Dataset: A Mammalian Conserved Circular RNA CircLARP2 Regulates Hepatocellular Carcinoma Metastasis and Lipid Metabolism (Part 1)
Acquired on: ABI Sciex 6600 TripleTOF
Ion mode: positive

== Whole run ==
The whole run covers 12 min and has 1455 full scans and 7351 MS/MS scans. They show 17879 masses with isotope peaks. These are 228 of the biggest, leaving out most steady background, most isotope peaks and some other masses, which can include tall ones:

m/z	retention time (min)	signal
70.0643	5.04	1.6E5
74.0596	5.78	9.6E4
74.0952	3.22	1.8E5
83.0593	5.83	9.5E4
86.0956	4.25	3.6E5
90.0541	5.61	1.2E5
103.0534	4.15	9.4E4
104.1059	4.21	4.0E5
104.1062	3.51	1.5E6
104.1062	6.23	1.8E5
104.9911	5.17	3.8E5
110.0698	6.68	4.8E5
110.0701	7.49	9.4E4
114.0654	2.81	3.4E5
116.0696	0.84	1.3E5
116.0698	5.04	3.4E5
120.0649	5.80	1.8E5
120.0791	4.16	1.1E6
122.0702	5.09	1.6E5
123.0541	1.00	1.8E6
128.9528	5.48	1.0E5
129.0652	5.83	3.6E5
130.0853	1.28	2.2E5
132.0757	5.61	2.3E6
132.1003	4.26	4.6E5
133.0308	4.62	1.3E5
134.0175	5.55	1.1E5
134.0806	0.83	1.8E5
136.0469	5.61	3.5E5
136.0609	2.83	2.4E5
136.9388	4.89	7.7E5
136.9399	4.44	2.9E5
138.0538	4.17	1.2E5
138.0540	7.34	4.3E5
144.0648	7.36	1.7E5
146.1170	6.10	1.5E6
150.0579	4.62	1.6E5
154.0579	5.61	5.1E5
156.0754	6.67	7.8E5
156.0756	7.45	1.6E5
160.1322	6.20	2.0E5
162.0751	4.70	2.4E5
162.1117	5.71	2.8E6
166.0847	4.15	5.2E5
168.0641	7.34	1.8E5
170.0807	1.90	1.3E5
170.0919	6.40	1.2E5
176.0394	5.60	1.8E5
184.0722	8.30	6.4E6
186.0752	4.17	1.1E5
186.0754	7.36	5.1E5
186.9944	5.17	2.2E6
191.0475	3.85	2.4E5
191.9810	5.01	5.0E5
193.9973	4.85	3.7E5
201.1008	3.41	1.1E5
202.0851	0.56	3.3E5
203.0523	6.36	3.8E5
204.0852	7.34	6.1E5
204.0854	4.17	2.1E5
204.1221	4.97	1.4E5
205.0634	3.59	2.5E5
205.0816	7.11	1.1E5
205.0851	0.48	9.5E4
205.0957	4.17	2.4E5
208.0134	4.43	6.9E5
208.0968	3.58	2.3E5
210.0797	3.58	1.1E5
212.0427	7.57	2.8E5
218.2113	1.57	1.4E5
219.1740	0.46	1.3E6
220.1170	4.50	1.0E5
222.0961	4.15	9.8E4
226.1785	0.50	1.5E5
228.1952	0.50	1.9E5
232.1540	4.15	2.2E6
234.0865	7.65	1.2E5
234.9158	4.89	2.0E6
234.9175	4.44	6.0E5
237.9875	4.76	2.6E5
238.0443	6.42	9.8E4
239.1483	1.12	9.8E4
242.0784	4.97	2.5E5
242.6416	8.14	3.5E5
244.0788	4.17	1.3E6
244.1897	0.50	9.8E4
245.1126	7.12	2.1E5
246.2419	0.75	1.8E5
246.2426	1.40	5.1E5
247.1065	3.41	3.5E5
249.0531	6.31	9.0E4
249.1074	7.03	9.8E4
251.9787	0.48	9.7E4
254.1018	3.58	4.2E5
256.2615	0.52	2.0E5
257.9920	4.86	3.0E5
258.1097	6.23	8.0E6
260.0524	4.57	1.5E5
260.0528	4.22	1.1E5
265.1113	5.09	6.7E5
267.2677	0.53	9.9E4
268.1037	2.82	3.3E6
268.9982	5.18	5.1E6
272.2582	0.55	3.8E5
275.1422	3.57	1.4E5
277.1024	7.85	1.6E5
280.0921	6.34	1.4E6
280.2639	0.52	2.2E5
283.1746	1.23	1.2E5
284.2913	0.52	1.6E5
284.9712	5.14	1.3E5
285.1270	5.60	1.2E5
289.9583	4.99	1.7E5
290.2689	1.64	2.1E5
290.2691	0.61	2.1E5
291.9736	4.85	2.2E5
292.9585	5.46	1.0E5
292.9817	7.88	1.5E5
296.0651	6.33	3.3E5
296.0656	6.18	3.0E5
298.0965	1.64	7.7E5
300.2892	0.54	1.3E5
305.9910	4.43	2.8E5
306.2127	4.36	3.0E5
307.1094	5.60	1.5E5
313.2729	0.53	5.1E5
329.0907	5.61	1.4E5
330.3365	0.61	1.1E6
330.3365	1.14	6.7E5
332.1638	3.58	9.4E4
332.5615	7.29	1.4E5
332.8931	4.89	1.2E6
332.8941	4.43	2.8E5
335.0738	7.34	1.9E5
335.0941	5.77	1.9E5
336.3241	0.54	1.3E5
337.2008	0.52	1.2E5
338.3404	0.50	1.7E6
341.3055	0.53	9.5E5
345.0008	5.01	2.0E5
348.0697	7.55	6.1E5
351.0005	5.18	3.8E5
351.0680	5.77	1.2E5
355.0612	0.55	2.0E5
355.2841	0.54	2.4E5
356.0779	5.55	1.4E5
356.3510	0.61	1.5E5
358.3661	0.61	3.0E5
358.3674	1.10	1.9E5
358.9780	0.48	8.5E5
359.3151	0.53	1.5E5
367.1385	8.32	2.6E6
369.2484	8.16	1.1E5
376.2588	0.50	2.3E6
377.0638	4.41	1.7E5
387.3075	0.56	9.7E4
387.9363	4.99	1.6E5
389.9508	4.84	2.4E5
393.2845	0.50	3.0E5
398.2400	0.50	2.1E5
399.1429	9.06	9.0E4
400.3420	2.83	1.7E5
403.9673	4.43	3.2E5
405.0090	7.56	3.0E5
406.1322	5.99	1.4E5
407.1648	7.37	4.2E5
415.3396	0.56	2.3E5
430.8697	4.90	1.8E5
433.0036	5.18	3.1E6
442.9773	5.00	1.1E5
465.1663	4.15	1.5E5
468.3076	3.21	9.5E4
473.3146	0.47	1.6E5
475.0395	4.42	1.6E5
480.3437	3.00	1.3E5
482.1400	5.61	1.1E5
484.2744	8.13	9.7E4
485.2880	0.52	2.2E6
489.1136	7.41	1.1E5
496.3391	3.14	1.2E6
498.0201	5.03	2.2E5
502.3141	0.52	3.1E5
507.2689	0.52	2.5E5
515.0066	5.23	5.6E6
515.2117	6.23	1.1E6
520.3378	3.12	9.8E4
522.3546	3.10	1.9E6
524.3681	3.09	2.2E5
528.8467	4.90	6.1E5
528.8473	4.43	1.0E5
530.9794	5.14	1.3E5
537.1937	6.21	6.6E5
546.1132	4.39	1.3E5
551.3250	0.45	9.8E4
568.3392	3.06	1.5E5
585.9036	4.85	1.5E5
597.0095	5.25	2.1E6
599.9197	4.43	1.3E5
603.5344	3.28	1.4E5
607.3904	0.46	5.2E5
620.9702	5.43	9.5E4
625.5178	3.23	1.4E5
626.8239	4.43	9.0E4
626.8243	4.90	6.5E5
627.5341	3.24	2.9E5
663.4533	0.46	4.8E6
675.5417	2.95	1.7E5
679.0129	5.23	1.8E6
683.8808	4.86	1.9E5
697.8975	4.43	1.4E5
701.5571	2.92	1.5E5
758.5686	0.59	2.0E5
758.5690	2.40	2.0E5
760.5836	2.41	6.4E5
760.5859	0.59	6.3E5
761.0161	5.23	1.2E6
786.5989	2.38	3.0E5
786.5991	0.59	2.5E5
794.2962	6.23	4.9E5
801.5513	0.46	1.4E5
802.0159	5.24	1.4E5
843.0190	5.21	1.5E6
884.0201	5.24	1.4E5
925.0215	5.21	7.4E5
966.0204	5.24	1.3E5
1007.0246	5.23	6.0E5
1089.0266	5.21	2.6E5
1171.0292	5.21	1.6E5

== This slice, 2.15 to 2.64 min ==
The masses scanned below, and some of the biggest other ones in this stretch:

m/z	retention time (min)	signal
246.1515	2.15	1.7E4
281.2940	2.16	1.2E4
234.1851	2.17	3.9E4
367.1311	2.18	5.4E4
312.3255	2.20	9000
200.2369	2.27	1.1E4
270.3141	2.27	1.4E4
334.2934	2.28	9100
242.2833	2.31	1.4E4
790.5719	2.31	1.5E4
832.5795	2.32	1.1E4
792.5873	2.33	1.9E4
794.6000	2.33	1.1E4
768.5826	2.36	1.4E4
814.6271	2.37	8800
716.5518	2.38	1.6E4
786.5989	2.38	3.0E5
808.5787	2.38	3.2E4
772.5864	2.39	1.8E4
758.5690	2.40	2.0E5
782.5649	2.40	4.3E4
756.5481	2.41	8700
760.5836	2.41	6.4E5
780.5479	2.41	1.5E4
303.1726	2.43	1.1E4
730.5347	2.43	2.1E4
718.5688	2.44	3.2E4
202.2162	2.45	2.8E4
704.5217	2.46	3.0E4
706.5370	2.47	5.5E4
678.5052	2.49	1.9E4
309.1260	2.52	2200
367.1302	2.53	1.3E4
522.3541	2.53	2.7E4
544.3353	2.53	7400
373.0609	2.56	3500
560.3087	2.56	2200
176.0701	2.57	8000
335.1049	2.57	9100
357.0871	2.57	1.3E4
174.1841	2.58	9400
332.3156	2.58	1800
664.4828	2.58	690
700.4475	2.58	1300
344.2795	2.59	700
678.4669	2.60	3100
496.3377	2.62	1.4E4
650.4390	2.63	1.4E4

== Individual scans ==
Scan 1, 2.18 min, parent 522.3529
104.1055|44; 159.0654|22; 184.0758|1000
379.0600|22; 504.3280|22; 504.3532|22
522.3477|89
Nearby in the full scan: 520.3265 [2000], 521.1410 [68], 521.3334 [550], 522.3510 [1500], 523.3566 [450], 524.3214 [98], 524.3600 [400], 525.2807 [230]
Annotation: Assigned ions: 184.0758 C12H10NO+, 104.1055 C5H14NO+. Composition C26H53NO7P+; not identified further. Estimated probability 1.00. Class: Glycerophospholipids.

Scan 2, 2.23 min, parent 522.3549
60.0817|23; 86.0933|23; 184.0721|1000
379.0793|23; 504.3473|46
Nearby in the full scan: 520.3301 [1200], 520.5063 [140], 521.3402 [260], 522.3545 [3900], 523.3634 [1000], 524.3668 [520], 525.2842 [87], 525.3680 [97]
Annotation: Fragments: 504.3473 C26H51NO6P+, 184.0721 C5H15NO4P+. Composition C26H53NO7P+; not identified further. Estimated probability 1.00. Class: Glycerophospholipids.

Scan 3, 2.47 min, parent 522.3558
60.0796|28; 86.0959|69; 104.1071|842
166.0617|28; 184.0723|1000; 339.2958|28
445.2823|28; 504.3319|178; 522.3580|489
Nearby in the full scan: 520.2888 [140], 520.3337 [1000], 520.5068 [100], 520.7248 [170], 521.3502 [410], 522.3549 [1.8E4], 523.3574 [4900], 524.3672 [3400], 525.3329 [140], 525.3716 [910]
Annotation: Fragments: 184.0723 C5H15NO4P+, 104.1071 C5H14NO+, 86.0959 C5H12N+. Fragments are those of a lysophosphatidylcholine. Mass fits LPC 18:1, C26H52NO7P, as [M+H]+.

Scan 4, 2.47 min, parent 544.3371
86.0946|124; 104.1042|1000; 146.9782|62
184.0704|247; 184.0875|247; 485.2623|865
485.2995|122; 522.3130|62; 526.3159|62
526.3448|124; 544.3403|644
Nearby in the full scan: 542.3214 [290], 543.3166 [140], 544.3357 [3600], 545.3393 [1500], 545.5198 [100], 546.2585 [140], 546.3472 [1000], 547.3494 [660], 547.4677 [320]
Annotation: Comes out with scan 3, and the two masses fit one molecule, C26H52NO7P, as [M+H]+ there and [M+Na]+ here. So this ion is probably C26H52NNaO7P+.

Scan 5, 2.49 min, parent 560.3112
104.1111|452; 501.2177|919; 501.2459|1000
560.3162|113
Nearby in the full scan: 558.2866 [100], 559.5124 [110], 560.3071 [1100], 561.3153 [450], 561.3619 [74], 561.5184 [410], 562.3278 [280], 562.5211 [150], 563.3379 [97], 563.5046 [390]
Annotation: Comes out with scan 3, and the two masses fit one molecule, C26H52NO7P, as [M+H]+ there and [M+K]+ here. So this ion is probably C26H52KNO7P+.

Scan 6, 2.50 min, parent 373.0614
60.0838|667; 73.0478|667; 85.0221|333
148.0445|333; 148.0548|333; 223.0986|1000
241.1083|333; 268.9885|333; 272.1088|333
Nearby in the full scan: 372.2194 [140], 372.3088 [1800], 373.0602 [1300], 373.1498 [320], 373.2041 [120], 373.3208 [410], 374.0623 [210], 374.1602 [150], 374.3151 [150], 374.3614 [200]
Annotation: Likely Penicillin G, CC1(C)SC2C(NC(=O)Cc3ccccc3)C(=O)N2C1C(=O)O or a close isomer (C16H18N2O4S, [M+K]+). Estimated probability 0.86. Class: Peptidomimetics. Another ion of the same compound would help confirm this.

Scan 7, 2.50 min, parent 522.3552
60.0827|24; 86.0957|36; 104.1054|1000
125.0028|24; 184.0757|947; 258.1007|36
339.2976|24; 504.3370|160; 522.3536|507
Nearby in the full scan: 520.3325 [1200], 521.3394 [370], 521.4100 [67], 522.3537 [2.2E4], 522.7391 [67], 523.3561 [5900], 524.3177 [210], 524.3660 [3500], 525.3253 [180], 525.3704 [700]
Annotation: Assigned product ions: 184.0757 C12H10NO+, 104.1054 C5H14NO+. C26H52NO7P, seen as [M+H]+: LPC 18:1. The chain is known only by its carbons and double bonds.

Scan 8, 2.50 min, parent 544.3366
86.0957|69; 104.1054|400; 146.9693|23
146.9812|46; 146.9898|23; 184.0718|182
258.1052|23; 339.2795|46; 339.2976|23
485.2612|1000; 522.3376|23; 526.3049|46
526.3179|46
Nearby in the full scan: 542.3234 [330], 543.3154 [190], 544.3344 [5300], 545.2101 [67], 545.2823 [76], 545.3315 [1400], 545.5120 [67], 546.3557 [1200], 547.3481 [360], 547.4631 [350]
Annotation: Elutes with scan 3, and together they fit one molecule, C26H52NO7P, as [M+H]+ there and [M+Na]+ here. That would make the ion C26H52NNaO7P+.

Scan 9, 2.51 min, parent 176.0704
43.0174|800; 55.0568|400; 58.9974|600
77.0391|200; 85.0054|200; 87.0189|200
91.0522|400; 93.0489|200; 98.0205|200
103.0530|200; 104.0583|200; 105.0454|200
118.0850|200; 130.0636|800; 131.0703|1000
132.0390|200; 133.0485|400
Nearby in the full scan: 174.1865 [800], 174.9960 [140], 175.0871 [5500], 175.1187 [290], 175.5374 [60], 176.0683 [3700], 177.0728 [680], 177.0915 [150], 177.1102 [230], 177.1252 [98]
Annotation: Assigned ions: 130.0636 C9H8N+, 43.0174 C2H3O+. Best ion formula, uncertain: C10H10NO2+. May be an in-source fragment. Much of the strong signal is not assigned to this ion.

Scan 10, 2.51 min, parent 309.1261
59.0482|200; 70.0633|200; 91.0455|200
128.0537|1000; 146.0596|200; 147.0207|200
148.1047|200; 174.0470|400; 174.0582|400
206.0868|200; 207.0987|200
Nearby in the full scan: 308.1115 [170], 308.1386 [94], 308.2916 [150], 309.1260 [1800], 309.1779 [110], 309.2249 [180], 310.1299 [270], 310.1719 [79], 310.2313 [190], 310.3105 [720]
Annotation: [M+H]+ of C15H20N2O3S; best candidate, uncertain: benzylpenilloic acid, CC1(C)SC(CNC(=O)Cc2ccccc2)NC1C(=O)O. Estimated probability 0.69.
Candidates for C15H20N2O3S [M+H]+, with the chance of each:
- benzylpenilloic acid, CC1(C)SC(CNC(=O)Cc2ccccc2)NC1C(=O)O: 69%
- other: 31%

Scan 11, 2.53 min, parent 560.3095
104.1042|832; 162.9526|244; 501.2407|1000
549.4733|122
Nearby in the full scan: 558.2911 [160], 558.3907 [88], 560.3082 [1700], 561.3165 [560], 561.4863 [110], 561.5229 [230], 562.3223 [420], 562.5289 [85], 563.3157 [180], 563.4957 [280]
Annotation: Elutes with scan 3, and together they fit one molecule, C26H52NO7P, as [M+H]+ there and [M+K]+ here. The ion is then C26H52KNO7P+.

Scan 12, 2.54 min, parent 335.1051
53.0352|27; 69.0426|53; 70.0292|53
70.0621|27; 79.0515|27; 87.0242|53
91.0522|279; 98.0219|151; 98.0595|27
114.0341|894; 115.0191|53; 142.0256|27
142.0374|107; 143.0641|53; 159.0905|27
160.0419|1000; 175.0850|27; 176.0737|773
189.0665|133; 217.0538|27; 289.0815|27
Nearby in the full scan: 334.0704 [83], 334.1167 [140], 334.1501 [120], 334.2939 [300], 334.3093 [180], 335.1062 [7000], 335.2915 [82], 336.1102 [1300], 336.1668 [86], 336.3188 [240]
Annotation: Appears at about the same time as scan 6, and the two masses fit one molecule, C16H18N2O4S, as [M+K]+ there and [M+H]+ here. Fragment formulas: 176.0737 C7H14NO2S+, 160.0419 C6H10NO2S+, 98.0219 C4H4NO2+. [M+H]+, C16H18N2O4S, CC1(C)SC2C(N=C(O)Cc3ccccc3)C(=O)N2C1C(=O)O, Penicillin G [level 2]. (Organic acids and derivatives > Carboxylic acids and derivatives)

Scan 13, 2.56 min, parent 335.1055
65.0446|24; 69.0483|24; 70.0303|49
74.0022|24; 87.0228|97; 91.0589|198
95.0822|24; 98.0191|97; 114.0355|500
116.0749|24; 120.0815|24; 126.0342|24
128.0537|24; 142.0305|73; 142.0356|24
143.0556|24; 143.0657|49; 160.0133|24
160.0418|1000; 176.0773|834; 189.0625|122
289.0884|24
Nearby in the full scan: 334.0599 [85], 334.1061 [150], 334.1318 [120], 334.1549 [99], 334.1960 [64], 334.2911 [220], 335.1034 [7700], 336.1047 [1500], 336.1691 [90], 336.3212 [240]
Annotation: Comes out with scan 6, and the two masses fit one molecule, C16H18N2O4S, as [M+K]+ there and [M+H]+ here. Fragments: 160.0418 C6H10NO2S+, 114.0355 C5H8NS+, 91.0589 C4H11S+. Level 3: C16H18N2O4S | [M+H]+ | Penicillin G or isomer | C1(N=C(O)Cc2ccccc2)C(=O)N2C1SC(C)(C)C2C(=O)O

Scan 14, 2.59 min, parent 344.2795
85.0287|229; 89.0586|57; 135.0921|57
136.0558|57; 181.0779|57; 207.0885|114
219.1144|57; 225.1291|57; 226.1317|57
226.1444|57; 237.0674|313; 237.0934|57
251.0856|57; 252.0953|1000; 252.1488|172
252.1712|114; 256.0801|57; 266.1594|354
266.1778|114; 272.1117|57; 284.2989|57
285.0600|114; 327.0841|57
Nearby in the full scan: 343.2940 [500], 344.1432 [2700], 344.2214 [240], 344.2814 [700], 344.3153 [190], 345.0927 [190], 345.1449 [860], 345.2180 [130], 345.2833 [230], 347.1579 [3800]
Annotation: Best ion formula, uncertain: C19H38NO4+. This scan alone may not settle the call. Much of the strong signal is not assigned to this ion. The spectrum may be mixed.

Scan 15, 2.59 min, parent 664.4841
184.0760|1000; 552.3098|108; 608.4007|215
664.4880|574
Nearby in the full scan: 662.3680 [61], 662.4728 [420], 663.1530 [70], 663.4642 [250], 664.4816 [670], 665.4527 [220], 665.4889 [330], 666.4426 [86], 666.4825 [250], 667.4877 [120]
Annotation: Probably PC 27:0, C35H70NO8P, as [M+H]+. This scan alone may not settle the call. Estimated probability 0.75.

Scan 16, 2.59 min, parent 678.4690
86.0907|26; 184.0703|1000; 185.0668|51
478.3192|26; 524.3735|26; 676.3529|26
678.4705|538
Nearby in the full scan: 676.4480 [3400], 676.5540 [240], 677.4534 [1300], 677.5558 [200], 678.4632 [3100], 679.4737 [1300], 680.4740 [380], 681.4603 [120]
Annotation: Composition C35H69NO9P+; not identified further.

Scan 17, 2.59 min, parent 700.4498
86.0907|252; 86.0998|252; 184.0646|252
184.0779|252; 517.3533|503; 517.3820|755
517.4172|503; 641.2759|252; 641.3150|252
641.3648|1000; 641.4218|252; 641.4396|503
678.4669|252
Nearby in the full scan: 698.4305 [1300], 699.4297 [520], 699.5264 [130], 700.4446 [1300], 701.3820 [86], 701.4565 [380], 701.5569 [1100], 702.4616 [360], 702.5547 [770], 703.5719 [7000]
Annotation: Composition C35H68NNaO9P+; not identified further. Estimated probability 0.93. Class: Glycerophospholipids. Another ion of the same compound would help confirm this.

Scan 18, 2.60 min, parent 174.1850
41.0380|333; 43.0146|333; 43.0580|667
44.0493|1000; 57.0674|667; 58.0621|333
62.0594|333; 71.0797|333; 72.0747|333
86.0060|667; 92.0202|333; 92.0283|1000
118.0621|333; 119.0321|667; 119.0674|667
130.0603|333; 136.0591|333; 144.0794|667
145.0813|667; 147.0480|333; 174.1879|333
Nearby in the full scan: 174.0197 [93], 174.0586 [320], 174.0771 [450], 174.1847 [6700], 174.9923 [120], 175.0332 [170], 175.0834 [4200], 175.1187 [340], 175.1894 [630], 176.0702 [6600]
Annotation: Fragments: 44.0493 C2H6N+, 41.0380 C3H5+. Best ion formula, uncertain: C10H24NO+. Much of the strong signal is not assigned to this ion.

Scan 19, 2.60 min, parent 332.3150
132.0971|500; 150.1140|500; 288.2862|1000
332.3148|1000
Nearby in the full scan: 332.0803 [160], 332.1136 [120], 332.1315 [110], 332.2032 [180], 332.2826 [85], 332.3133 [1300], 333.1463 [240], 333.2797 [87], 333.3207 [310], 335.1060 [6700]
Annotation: Best ion formula, uncertain: C19H42NO3+. This spectrum alone may not be enough to confirm it.

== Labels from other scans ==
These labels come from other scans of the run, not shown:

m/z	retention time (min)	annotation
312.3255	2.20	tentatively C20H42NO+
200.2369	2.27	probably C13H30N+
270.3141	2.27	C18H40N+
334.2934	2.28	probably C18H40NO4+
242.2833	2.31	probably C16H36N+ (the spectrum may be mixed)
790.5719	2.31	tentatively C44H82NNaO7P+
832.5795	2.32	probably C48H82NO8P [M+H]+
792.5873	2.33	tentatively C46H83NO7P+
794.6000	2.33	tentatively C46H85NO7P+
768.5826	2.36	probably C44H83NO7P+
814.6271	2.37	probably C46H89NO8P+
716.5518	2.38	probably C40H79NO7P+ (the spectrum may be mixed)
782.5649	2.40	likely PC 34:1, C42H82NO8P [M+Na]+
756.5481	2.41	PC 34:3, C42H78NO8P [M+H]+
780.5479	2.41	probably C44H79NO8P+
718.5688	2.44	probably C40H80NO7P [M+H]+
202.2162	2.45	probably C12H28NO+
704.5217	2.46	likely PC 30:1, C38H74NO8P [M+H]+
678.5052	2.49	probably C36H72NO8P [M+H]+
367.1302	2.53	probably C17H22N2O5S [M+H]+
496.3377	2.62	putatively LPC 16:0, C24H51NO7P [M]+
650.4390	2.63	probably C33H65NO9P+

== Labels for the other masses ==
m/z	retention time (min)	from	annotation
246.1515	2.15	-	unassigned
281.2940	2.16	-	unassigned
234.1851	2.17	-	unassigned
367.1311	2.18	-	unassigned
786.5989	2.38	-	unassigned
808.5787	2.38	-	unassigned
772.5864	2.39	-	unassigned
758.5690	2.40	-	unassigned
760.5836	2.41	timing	probably [M+H]+ of the molecule that gives 782.5649 (likely PC 34:1)
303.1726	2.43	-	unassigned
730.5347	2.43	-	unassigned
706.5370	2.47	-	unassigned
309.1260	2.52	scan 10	tentatively benzylpenilloic acid, C15H20N2O3S [M+H]+
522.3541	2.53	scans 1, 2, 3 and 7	LPC 18:1, C26H52NO7P [M+H]+
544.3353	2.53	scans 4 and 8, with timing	probably [M+Na]+ of the molecule that gives 522.3541 (LPC 18:1)
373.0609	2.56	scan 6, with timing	probably [M+K]+ of the molecule that gives 335.1049 (putatively Penicillin G)
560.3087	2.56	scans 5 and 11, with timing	probably [M+K]+ of the molecule that gives 522.3541 (LPC 18:1)
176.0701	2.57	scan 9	tentatively C10H10NO2+ (the spectrum may be mixed)
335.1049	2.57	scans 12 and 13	putatively Penicillin G, C16H18N2O4S [M+H]+
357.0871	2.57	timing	probably [M+Na]+ of the molecule that gives 335.1049 (putatively Penicillin G)
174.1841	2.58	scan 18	tentatively C10H24NO+ (the spectrum may be mixed)
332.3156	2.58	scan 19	tentatively C19H42NO3+
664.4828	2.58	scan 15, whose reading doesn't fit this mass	unassigned
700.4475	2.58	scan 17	probably C35H68NNaO9P+
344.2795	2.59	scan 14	tentatively C19H38NO4+ (the spectrum may be mixed)
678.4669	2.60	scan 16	probably C35H69NO9P+

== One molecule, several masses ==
- At 2.40 min, 2 masses probably come from one molecule, likely PC 34:1 (C42H82NO8P): 782.5649 [M+Na]+ and 760.5836 [M+H]+.
- At 2.53 min, 3 masses probably come from one molecule, LPC 18:1 (C26H52NO7P): 522.3541 [M+H]+, 544.3353 [M+Na]+ and 560.3087 [M+K]+.
- At 2.57 min, 3 masses probably come from one molecule, putatively Penicillin G (C16H18N2O4S): 335.1049 [M+H]+, 357.0871 [M+Na]+ and 373.0609 [M+K]+.